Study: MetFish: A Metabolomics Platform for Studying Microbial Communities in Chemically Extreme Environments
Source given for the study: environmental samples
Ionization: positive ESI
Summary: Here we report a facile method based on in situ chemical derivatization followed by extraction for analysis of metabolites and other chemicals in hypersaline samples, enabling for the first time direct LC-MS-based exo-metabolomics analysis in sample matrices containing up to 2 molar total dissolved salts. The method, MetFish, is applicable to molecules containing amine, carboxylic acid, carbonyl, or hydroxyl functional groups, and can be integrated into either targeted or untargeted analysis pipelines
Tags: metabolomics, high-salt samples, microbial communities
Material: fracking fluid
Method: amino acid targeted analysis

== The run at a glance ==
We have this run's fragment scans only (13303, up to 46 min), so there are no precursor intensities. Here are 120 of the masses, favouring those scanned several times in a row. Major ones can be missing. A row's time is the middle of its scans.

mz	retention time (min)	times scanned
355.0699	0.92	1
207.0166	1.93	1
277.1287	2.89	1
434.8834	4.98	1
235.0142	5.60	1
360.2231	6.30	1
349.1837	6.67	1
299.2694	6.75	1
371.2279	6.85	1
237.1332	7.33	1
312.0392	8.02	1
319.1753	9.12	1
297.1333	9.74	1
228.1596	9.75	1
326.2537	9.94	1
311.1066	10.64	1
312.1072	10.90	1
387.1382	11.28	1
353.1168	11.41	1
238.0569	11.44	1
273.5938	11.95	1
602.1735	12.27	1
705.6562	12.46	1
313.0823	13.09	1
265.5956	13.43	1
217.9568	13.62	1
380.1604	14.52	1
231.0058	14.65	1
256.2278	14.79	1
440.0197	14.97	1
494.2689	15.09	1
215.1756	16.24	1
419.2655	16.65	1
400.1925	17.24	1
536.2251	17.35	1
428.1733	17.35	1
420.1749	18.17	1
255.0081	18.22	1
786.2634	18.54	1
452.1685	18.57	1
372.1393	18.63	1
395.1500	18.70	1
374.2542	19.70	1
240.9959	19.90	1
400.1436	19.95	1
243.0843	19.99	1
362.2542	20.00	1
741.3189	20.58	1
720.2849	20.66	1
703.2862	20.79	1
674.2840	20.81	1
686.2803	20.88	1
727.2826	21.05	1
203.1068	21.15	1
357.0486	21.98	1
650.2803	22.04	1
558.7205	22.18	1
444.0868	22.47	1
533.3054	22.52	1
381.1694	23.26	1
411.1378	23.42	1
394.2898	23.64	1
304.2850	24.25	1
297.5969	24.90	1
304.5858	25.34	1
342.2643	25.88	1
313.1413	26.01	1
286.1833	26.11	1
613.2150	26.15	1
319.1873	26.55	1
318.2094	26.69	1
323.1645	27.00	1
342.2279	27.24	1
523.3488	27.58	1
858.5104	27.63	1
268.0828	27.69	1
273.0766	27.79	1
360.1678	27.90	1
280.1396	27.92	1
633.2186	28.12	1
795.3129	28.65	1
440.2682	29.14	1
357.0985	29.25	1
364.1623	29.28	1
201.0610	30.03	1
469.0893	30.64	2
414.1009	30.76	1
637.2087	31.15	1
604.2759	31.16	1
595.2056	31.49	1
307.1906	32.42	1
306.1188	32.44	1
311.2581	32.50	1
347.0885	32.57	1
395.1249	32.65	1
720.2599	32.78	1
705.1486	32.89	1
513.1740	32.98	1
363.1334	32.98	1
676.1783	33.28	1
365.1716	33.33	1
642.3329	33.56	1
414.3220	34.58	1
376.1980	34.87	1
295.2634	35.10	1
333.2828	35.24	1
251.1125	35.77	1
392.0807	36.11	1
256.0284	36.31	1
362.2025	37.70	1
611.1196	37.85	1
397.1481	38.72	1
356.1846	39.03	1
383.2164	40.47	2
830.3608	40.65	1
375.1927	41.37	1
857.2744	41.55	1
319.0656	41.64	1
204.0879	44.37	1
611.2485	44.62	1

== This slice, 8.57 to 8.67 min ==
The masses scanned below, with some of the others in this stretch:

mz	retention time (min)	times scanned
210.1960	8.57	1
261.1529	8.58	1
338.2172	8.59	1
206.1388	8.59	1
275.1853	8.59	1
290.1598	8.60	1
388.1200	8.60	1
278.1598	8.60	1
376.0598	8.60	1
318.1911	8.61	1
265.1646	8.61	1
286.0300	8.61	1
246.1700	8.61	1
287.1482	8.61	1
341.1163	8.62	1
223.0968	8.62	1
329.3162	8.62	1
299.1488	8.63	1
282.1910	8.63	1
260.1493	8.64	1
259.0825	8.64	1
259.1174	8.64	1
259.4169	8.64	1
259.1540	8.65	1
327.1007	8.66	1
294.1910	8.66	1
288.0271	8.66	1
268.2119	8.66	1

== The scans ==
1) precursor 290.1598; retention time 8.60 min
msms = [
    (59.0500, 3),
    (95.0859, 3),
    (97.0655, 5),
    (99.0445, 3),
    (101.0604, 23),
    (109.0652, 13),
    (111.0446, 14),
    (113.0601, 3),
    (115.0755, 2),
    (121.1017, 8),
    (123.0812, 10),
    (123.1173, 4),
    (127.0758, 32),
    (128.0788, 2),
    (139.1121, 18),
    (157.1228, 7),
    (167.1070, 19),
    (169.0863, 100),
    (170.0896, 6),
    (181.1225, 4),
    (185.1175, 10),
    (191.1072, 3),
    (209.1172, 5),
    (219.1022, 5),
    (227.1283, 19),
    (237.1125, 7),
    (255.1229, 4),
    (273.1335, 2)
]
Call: The ion is C13H24NO6+.
Peak formulas, by exact mass: 97.0655 C6H9O+; 101.0604 C5H9O2+; 109.0652 C7H9O+; 111.0446 C6H7O2+; 121.1017 C9H13+; 123.0812 C8H11O+; 127.0758 C7H11O2+; 139.1121 C9H15O+; 157.1228 C9H17O2+; 167.1070 C10H15O2+; 169.0863 C9H13O3+; 181.1225 C11H17O2+; 185.1175 C10H17O3+; 219.1022 C13H15O3+; 227.1283 C12H19O4+ (CH5NO2 lost); 237.1125 C13H17O4+ (2 H2O + NH3 lost)

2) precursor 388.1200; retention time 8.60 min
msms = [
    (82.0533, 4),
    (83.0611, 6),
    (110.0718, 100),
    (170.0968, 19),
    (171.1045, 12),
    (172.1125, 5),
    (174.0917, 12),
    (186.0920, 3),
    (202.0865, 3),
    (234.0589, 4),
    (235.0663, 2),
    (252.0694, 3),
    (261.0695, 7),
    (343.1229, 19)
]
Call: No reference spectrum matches. No formula scored well. By mass alone: 172.1125 C12H14N+, 110.0718 C5H8N3+, 83.0611 C4H7N2+. Often a marker: 110.0718 (histidine immonium); isomers are possible.

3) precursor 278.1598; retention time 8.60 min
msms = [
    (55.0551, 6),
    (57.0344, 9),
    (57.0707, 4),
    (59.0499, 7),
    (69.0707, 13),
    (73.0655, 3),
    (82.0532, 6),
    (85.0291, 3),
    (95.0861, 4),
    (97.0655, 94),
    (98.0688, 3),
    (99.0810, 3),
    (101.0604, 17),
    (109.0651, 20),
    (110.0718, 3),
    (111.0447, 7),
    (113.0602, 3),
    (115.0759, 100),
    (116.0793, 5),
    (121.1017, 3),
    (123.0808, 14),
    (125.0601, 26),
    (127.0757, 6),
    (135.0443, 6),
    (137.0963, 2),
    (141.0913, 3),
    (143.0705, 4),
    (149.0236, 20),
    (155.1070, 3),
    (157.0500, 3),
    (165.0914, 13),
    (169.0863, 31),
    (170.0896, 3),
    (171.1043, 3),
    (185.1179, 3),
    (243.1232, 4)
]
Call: Ion C12H24NO6+, likely [M+NH4]+ of C12H20O6; structure open.
Peak formulas, by exact mass: 55.0551 C4H7+; 57.0344 C3H5O+; 59.0499 C3H7O+; 69.0707 C5H9+; 97.0655 C6H9O+; 101.0604 C5H9O2+; 109.0651 C7H9O+; 111.0447 C6H7O2+; 115.0759 C6H11O2+; 123.0808 C8H11O+; 125.0601 C7H9O2+; 127.0757 C7H11O2+; 135.0443 C8H7O2+; 149.0236 C8H5O3+; 165.0914 C10H13O2+; 169.0863 C9H13O3+; 243.1232 C12H19O5+ (H2O + NH3 lost)

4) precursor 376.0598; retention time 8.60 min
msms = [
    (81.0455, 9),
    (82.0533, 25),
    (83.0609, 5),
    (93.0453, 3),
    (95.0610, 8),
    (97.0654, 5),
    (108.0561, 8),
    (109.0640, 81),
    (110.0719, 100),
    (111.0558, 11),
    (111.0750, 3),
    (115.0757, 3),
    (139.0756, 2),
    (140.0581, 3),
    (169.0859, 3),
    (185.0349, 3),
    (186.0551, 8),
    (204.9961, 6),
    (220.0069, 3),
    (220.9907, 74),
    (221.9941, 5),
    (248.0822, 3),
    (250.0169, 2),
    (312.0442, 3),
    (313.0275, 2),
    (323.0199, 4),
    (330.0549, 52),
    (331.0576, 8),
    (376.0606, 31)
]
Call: Formula C16H13N3O6S ([M+H]+), rings plus double bonds: 12. No structure assigned.
Peak formulas, by exact mass: 81.0455 C4H5N2+; 83.0609 C4H7N2+; 95.0610 C5H7N2+; 97.0654 C6H9O+; 108.0561 C5H6N3+; 109.0640 C5H7N3+•; 110.0719 C5H8N3+; 111.0558 C5H7N2O+; 330.0549 C15H12N3O4S+ (CH2O2 lost); 376.0606 precursor

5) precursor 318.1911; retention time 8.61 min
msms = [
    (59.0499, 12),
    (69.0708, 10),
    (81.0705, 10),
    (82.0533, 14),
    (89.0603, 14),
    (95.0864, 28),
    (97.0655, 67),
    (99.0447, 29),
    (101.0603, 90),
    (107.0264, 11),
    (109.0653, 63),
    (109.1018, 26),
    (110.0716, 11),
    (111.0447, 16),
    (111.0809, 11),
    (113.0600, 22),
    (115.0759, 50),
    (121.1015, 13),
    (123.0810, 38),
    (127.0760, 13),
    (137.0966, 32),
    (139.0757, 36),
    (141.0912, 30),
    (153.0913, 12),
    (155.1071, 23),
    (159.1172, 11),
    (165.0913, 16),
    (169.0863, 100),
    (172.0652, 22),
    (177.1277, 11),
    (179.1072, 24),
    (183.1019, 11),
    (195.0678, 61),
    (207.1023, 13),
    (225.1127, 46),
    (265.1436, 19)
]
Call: Ion C15H28NO6+, likely [M+NH4]+ of C15H24O6; structure open.
Peak formulas, by exact mass: 59.0499 C3H7O+; 69.0708 C5H9+; 81.0705 C6H9+; 89.0603 C4H9O2+; 95.0864 C7H11+; 97.0655 C6H9O+; 99.0447 C5H7O2+; 101.0603 C5H9O2+; 109.0653 C7H9O+; 109.1018 C8H13+; 111.0447 C6H7O2+; 111.0809 C7H11O+; 113.0600 C6H9O2+; 115.0759 C6H11O2+; 121.1015 C9H13+; 123.0810 C8H11O+; 127.0760 C7H11O2+; 137.0966 C9H13O+; 139.0757 C8H11O2+; 141.0912 C8H13O2+; 153.0913 C9H13O2+; 155.1071 C9H15O2+; 159.1172 C12H15+; 165.0913 C10H13O2+; 169.0863 C9H13O3+; 177.1277 C12H17O+; 183.1019 C10H15O3+; 207.1023 C12H15O3+; 225.1127 C12H17O4+

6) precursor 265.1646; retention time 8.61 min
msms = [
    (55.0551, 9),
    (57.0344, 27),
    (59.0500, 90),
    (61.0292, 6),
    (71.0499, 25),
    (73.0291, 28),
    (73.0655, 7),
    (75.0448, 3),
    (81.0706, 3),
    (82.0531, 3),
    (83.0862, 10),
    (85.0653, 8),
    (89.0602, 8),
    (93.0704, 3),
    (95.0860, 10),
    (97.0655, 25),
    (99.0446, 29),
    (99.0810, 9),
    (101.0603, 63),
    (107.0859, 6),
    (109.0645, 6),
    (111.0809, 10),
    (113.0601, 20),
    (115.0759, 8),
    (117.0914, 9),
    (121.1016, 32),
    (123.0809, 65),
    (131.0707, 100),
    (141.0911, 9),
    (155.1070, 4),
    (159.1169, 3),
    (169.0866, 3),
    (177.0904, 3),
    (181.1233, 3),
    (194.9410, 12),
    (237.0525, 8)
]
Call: Ion C12H25O6+, likely [M+H]+ of C12H24O6; structure open.
Peak formulas, by exact mass: 55.0551 C4H7+; 57.0344 C3H5O+; 59.0500 C3H7O+; 61.0292 C2H5O2+; 71.0499 C4H7O+; 73.0291 C3H5O2+; 73.0655 C4H9O+; 83.0862 C6H11+; 85.0653 C5H9O+; 89.0602 C4H9O2+; 95.0860 C7H11+; 97.0655 C6H9O+; 99.0446 C5H7O2+; 99.0810 C6H11O+; 101.0603 C5H9O2+; 107.0859 C8H11+; 109.0645 C7H9O+; 111.0809 C7H11O+; 113.0601 C6H9O2+; 115.0759 C6H11O2+; 117.0914 C6H13O2+; 121.1016 C9H13+; 123.0809 C8H11O+; 131.0707 C6H11O3+; 141.0911 C8H13O2+

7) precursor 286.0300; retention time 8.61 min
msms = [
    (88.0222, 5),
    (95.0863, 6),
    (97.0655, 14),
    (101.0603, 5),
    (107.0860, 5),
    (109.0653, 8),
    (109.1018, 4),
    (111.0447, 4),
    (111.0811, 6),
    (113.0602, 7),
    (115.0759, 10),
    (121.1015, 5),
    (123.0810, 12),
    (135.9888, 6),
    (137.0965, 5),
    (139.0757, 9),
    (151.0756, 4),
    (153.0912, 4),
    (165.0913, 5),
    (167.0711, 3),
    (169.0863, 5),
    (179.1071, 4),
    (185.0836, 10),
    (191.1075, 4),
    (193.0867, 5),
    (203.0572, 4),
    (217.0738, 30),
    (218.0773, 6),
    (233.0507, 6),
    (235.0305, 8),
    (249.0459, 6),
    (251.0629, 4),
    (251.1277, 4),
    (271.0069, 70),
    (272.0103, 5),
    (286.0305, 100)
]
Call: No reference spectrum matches. Tentative formulas, best first: C12H13ClNO3S+ 0.21.

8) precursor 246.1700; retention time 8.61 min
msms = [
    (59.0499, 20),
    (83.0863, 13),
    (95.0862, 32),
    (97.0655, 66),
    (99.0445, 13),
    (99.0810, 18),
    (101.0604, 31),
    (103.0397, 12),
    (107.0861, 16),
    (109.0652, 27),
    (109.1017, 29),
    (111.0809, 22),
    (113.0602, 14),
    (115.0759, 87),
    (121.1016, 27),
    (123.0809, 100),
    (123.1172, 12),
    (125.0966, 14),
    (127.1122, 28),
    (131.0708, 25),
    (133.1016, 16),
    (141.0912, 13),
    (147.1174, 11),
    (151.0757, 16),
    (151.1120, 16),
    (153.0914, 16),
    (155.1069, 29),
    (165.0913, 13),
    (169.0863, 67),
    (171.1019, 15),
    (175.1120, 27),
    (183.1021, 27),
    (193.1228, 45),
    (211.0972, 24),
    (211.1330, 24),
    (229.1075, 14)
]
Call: The ion is C12H24NO4+.
Peak formulas, by exact mass: 59.0499 C3H7O+; 83.0863 C6H11+; 95.0862 C7H11+; 97.0655 C6H9O+; 99.0445 C5H7O2+; 99.0810 C6H11O+; 101.0604 C5H9O2+; 103.0397 C4H7O3+; 107.0861 C8H11+; 109.0652 C7H9O+; 109.1017 C8H13+; 111.0809 C7H11O+; 113.0602 C6H9O2+; 115.0759 C6H11O2+; 121.1016 C9H13+; 123.0809 C8H11O+; 123.1172 C9H15+; 125.0966 C8H13O+; 127.1122 C8H15O+; 131.0708 C6H11O3+; 133.1016 C10H13+; 141.0912 C8H13O2+; 147.1174 C11H15+; 151.0757 C9H11O2+; 151.1120 C10H15O+; 153.0914 C9H13O2+; 155.1069 C9H15O2+ (C3H9NO2 lost); 165.0913 C10H13O2+; 169.0863 C9H13O3+; 175.1120 C12H15O+; 183.1021 C10H15O3+; 193.1228 C12H17O2+ (2 H2O + NH3 lost); 211.1330 C12H19O3+ (H2O + NH3 lost)

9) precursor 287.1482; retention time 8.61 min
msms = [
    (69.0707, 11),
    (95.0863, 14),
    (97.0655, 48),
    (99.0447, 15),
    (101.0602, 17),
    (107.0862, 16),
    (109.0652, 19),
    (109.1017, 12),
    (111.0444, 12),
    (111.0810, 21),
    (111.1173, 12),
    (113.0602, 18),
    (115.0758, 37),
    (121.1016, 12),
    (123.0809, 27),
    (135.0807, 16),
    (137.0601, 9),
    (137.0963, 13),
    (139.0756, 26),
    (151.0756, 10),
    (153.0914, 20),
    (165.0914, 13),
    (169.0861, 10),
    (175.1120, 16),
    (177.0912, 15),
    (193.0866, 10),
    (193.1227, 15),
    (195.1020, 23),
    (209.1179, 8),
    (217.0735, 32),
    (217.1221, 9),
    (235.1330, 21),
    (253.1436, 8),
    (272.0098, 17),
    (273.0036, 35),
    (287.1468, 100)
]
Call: Ion formula probably C12H24NaO6+. Another ion of the same compound would help confirm this.
Peak formulas, by exact mass: 69.0707 C5H9+; 95.0863 C7H11+; 97.0655 C6H9O+; 99.0447 C5H7O2+; 101.0602 C5H9O2+; 107.0862 C8H11+; 109.0652 C7H9O+; 109.1017 C8H13+; 111.0444 C6H7O2+; 111.0810 C7H11O+; 111.1173 C8H15+; 113.0602 C6H9O2+; 115.0758 C6H11O2+; 121.1016 C9H13+; 123.0809 C8H11O+; 135.0807 C9H11O+; 137.0601 C8H9O2+; 137.0963 C9H13O+; 139.0756 C8H11O2+; 151.0756 C9H11O2+; 153.0914 C9H13O2+; 165.0914 C10H13O2+; 169.0861 C9H13O3+; 177.0912 C11H13O2+; 193.1227 C12H17O2+; 195.1020 C11H15O3+; 209.1179 C12H17O3+; 287.1468 precursor

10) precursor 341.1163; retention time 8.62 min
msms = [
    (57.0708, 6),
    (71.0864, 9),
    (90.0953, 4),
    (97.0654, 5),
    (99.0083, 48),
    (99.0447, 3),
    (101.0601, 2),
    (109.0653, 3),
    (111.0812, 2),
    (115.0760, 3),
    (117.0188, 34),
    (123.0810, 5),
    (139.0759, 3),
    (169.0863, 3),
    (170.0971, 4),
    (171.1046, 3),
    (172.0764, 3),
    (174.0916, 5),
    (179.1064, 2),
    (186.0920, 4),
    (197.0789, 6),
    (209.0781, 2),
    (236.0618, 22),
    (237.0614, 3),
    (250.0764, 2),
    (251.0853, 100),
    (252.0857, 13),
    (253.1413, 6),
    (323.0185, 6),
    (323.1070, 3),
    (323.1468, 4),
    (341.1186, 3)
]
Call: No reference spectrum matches. Tentative formulas, best first: C15H21N2O5S+ 0.10. By mass alone: 99.0083 C4H3O3+, 71.0864 C5H11+, 57.0708 C4H9+.

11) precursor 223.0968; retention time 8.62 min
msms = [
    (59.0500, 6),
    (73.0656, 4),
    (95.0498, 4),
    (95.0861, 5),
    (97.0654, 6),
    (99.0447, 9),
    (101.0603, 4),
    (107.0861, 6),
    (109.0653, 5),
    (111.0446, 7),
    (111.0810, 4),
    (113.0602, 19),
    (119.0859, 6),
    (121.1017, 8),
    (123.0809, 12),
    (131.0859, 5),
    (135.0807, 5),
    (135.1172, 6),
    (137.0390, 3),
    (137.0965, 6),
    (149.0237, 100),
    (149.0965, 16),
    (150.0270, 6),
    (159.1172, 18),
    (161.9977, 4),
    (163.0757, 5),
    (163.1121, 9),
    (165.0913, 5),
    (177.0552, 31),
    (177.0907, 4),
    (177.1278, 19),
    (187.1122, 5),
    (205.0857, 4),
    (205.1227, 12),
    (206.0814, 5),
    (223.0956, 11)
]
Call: The ion is C12H15O4+.
Peak formulas, by exact mass: 59.0500 C3H7O+; 73.0656 C4H9O+; 95.0498 C6H7O+; 95.0861 C7H11+; 97.0654 C6H9O+; 99.0447 C5H7O2+; 101.0603 C5H9O2+; 107.0861 C8H11+; 109.0653 C7H9O+; 111.0446 C6H7O2+; 111.0810 C7H11O+; 113.0602 C6H9O2+; 119.0859 C9H11+; 121.1017 C9H13+; 123.0809 C8H11O+; 131.0859 C10H11+ (C2H4O4 lost); 135.0807 C9H11O+ (C3H4O3 lost); 135.1172 C10H15+ (C2O4 lost); 137.0965 C9H13O+ (C3H2O3 lost); 149.0237 C8H5O3+ (C4H10O lost); 149.0965 C10H13O+ (C2H2O3 lost); 163.0757 C10H11O2+ (C2H4O2 lost); 165.0913 C10H13O2+ (C2H2O2 lost); 177.0552 C10H9O3+ (C2H6O lost); 223.0956 precursor

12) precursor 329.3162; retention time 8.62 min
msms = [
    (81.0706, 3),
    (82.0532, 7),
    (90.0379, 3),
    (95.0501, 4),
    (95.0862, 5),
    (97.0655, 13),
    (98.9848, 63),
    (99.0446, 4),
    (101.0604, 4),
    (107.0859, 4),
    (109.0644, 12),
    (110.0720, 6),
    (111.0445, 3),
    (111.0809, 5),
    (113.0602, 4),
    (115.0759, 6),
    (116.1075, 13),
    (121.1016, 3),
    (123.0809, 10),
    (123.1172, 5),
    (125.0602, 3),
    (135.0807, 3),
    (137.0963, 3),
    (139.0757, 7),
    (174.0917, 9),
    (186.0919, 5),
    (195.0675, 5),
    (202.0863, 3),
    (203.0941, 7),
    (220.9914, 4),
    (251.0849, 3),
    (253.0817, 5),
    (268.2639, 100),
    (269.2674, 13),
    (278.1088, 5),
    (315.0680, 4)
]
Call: Ion formula probably C19H41N2O2+.
Peak formulas, by exact mass: 95.0862 C7H11+; 97.0655 C6H9O+; 99.0446 C5H7O2+; 101.0604 C5H9O2+; 109.0644 C7H9O+; 111.0809 C7H11O+; 115.0759 C6H11O2+; 116.1075 C6H14NO+; 123.0809 C8H11O+; 123.1172 C9H15+; 139.0757 C8H11O2+; 268.2639 C17H34NO+ (C2H7NO lost)

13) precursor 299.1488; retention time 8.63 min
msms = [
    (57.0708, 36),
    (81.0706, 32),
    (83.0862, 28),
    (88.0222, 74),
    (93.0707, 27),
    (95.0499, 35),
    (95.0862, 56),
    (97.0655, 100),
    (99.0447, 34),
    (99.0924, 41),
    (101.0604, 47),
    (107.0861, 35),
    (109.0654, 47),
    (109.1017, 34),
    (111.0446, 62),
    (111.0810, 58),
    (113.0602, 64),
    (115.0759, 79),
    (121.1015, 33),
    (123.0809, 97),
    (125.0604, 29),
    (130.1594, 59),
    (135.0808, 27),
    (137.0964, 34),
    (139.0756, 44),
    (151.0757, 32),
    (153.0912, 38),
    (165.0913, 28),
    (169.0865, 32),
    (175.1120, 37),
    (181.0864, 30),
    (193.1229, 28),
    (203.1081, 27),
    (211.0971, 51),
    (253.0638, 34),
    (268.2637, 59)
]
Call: Ion C15H23O6+, likely [M+H]+ of C15H22O6; structure open.
Peak formulas, by exact mass: 57.0708 C4H9+; 81.0706 C6H9+; 83.0862 C6H11+; 93.0707 C7H9+; 95.0499 C6H7O+; 95.0862 C7H11+; 97.0655 C6H9O+; 99.0447 C5H7O2+; 101.0604 C5H9O2+; 107.0861 C8H11+; 109.0654 C7H9O+; 109.1017 C8H13+; 111.0446 C6H7O2+; 111.0810 C7H11O+; 113.0602 C6H9O2+; 115.0759 C6H11O2+; 121.1015 C9H13+; 123.0809 C8H11O+; 125.0604 C7H9O2+; 135.0808 C9H11O+; 137.0964 C9H13O+; 139.0756 C8H11O2+; 151.0757 C9H11O2+; 153.0912 C9H13O2+; 165.0913 C10H13O2+; 169.0865 C9H13O3+; 175.1120 C12H15O+; 181.0864 C10H13O3+; 193.1229 C12H17O2+; 203.1081 C13H15O2+; 211.0971 C11H15O4+ (C4H8O2 lost)

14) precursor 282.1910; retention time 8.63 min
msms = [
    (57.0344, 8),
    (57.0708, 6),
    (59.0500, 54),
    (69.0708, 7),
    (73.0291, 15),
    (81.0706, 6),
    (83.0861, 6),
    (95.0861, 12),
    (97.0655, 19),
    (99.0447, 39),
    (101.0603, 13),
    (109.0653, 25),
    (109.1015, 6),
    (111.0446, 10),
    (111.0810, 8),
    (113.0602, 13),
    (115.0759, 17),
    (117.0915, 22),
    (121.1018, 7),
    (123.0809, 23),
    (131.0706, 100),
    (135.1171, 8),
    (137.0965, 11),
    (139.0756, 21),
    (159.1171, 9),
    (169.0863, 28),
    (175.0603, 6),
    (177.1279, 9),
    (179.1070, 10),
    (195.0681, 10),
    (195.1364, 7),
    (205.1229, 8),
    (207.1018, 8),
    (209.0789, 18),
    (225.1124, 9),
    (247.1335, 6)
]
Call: Elutes with scan 6, and the two masses fit one molecule, C12H24O6, as [M+H]+ there and [M+NH4]+ here. That would make the ion C12H28NO6+.
Peak formulas, by exact mass: 57.0344 C3H5O+; 57.0708 C4H9+; 59.0500 C3H7O+; 69.0708 C5H9+; 73.0291 C3H5O2+; 81.0706 C6H9+; 83.0861 C6H11+; 95.0861 C7H11+; 97.0655 C6H9O+; 99.0447 C5H7O2+; 101.0603 C5H9O2+; 109.0653 C7H9O+; 109.1015 C8H13+; 111.0446 C6H7O2+; 111.0810 C7H11O+; 113.0602 C6H9O2+; 115.0759 C6H11O2+; 117.0915 C6H13O2+; 121.1018 C9H13+; 123.0809 C8H11O+; 131.0706 C6H11O3+; 135.1171 C10H15+; 137.0965 C9H13O+; 139.0756 C8H11O2+; 169.0863 C9H13O3+; 179.1070 C11H15O2+

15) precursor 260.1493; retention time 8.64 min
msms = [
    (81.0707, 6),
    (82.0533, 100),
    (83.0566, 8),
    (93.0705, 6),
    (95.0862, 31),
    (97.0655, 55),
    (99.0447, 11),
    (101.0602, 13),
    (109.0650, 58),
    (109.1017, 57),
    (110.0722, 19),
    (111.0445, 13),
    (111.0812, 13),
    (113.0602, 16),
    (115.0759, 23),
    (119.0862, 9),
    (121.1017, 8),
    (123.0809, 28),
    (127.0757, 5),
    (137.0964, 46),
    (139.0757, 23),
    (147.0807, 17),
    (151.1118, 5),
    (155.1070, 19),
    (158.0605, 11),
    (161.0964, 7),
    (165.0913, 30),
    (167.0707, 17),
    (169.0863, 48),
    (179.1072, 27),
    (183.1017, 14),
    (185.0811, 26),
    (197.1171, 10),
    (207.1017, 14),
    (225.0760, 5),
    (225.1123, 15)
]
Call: Ion C12H22NO5+, likely [M+NH4]+ of C12H18O5; structure open.
Peak formulas, by exact mass: 81.0707 C6H9+; 93.0705 C7H9+; 95.0862 C7H11+; 97.0655 C6H9O+; 99.0447 C5H7O2+; 101.0602 C5H9O2+; 109.0650 C7H9O+; 109.1017 C8H13+; 111.0445 C6H7O2+; 111.0812 C7H11O+; 113.0602 C6H9O2+; 115.0759 C6H11O2+; 119.0862 C9H11+; 121.1017 C9H13+; 123.0809 C8H11O+; 127.0757 C7H11O2+; 137.0964 C9H13O+; 139.0757 C8H11O2+; 147.0807 C10H11O+; 151.1118 C10H15O+; 155.1070 C9H15O2+; 158.0605 C10H8NO+; 161.0964 C11H13O+; 165.0913 C10H13O2+; 167.0707 C9H11O3+; 169.0863 C9H13O3+ (C3H9NO2 lost); 179.1072 C11H15O2+; 183.1017 C10H15O3+ (C2H7NO2 lost); 185.0811 C9H13O4+ (C3H9NO lost); 207.1017 C12H15O3+ (2 H2O + NH3 lost)

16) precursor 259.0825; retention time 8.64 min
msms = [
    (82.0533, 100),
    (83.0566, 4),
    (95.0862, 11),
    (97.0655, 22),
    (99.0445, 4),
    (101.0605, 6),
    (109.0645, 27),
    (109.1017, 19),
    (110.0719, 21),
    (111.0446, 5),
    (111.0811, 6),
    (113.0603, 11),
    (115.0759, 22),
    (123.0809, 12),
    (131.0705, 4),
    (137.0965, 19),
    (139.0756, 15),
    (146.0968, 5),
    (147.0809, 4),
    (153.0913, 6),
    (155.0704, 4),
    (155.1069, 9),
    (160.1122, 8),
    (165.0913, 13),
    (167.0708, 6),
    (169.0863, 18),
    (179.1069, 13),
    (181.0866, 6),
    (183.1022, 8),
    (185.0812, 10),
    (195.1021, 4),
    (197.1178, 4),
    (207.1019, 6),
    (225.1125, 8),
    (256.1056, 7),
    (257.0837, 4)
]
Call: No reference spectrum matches. Tentative formulas, best first: C12H11N4O3+ 0.09. By mass alone: 123.0809 C8H11O+, 115.0759 C6H11O2+, 113.0603 C6H9O2+, 111.0811 C7H11O+, 111.0446 C6H7O2+, 110.0719 C5H8N3+, 101.0605 C5H9O2+, 97.0655 C6H9O+, 95.0862 C7H11+. Often a marker: 110.0719 (histidine immonium); isomers are possible.

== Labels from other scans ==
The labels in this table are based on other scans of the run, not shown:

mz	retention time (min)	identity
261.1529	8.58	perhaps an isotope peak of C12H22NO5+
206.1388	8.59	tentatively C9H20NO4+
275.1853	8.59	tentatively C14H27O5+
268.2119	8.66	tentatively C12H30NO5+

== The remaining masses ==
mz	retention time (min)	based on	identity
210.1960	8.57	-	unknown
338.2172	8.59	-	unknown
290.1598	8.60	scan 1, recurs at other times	C13H24NO6+ (perhaps background, or a peak's tail)
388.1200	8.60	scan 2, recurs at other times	unknown (perhaps background, or a peak's tail)
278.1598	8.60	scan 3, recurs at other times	probably C12H20O6 [M+NH4]+ (perhaps background, or a peak's tail)
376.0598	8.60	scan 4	probably C16H13N3O6S [M+H]+
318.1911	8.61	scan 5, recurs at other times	probably C15H24O6 [M+NH4]+ (perhaps background, or a peak's tail)
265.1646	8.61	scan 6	probably C12H24O6 [M+H]+
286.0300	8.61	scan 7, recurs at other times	unknown (perhaps background, or a peak's tail)
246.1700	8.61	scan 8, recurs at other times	C12H24NO4+ (perhaps background, or a peak's tail)
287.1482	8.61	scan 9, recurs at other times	tentatively C12H24NaO6+ (perhaps background, or a peak's tail)
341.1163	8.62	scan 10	unknown
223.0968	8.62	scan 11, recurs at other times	C12H15O4+ (perhaps background, or a peak's tail)
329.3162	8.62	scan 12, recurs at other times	tentatively C19H41N2O2+ (perhaps background, or a peak's tail)
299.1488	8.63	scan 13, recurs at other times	probably C15H22O6 [M+H]+ (perhaps background, or a peak's tail)
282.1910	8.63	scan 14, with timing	probably [M+NH4]+ of the molecule that gives 265.1646 (C12H24O6)
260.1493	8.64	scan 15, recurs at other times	probably C12H18O5 [M+NH4]+ (perhaps background, or a peak's tail)
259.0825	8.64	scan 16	unknown
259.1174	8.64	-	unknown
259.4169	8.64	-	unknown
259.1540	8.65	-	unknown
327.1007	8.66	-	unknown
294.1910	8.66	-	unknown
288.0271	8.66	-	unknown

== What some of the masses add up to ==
- At 8.61 min, 2 masses probably come from one molecule, C12H24O6: 265.1646 [M+H]+ and 282.1910 [M+NH4]+.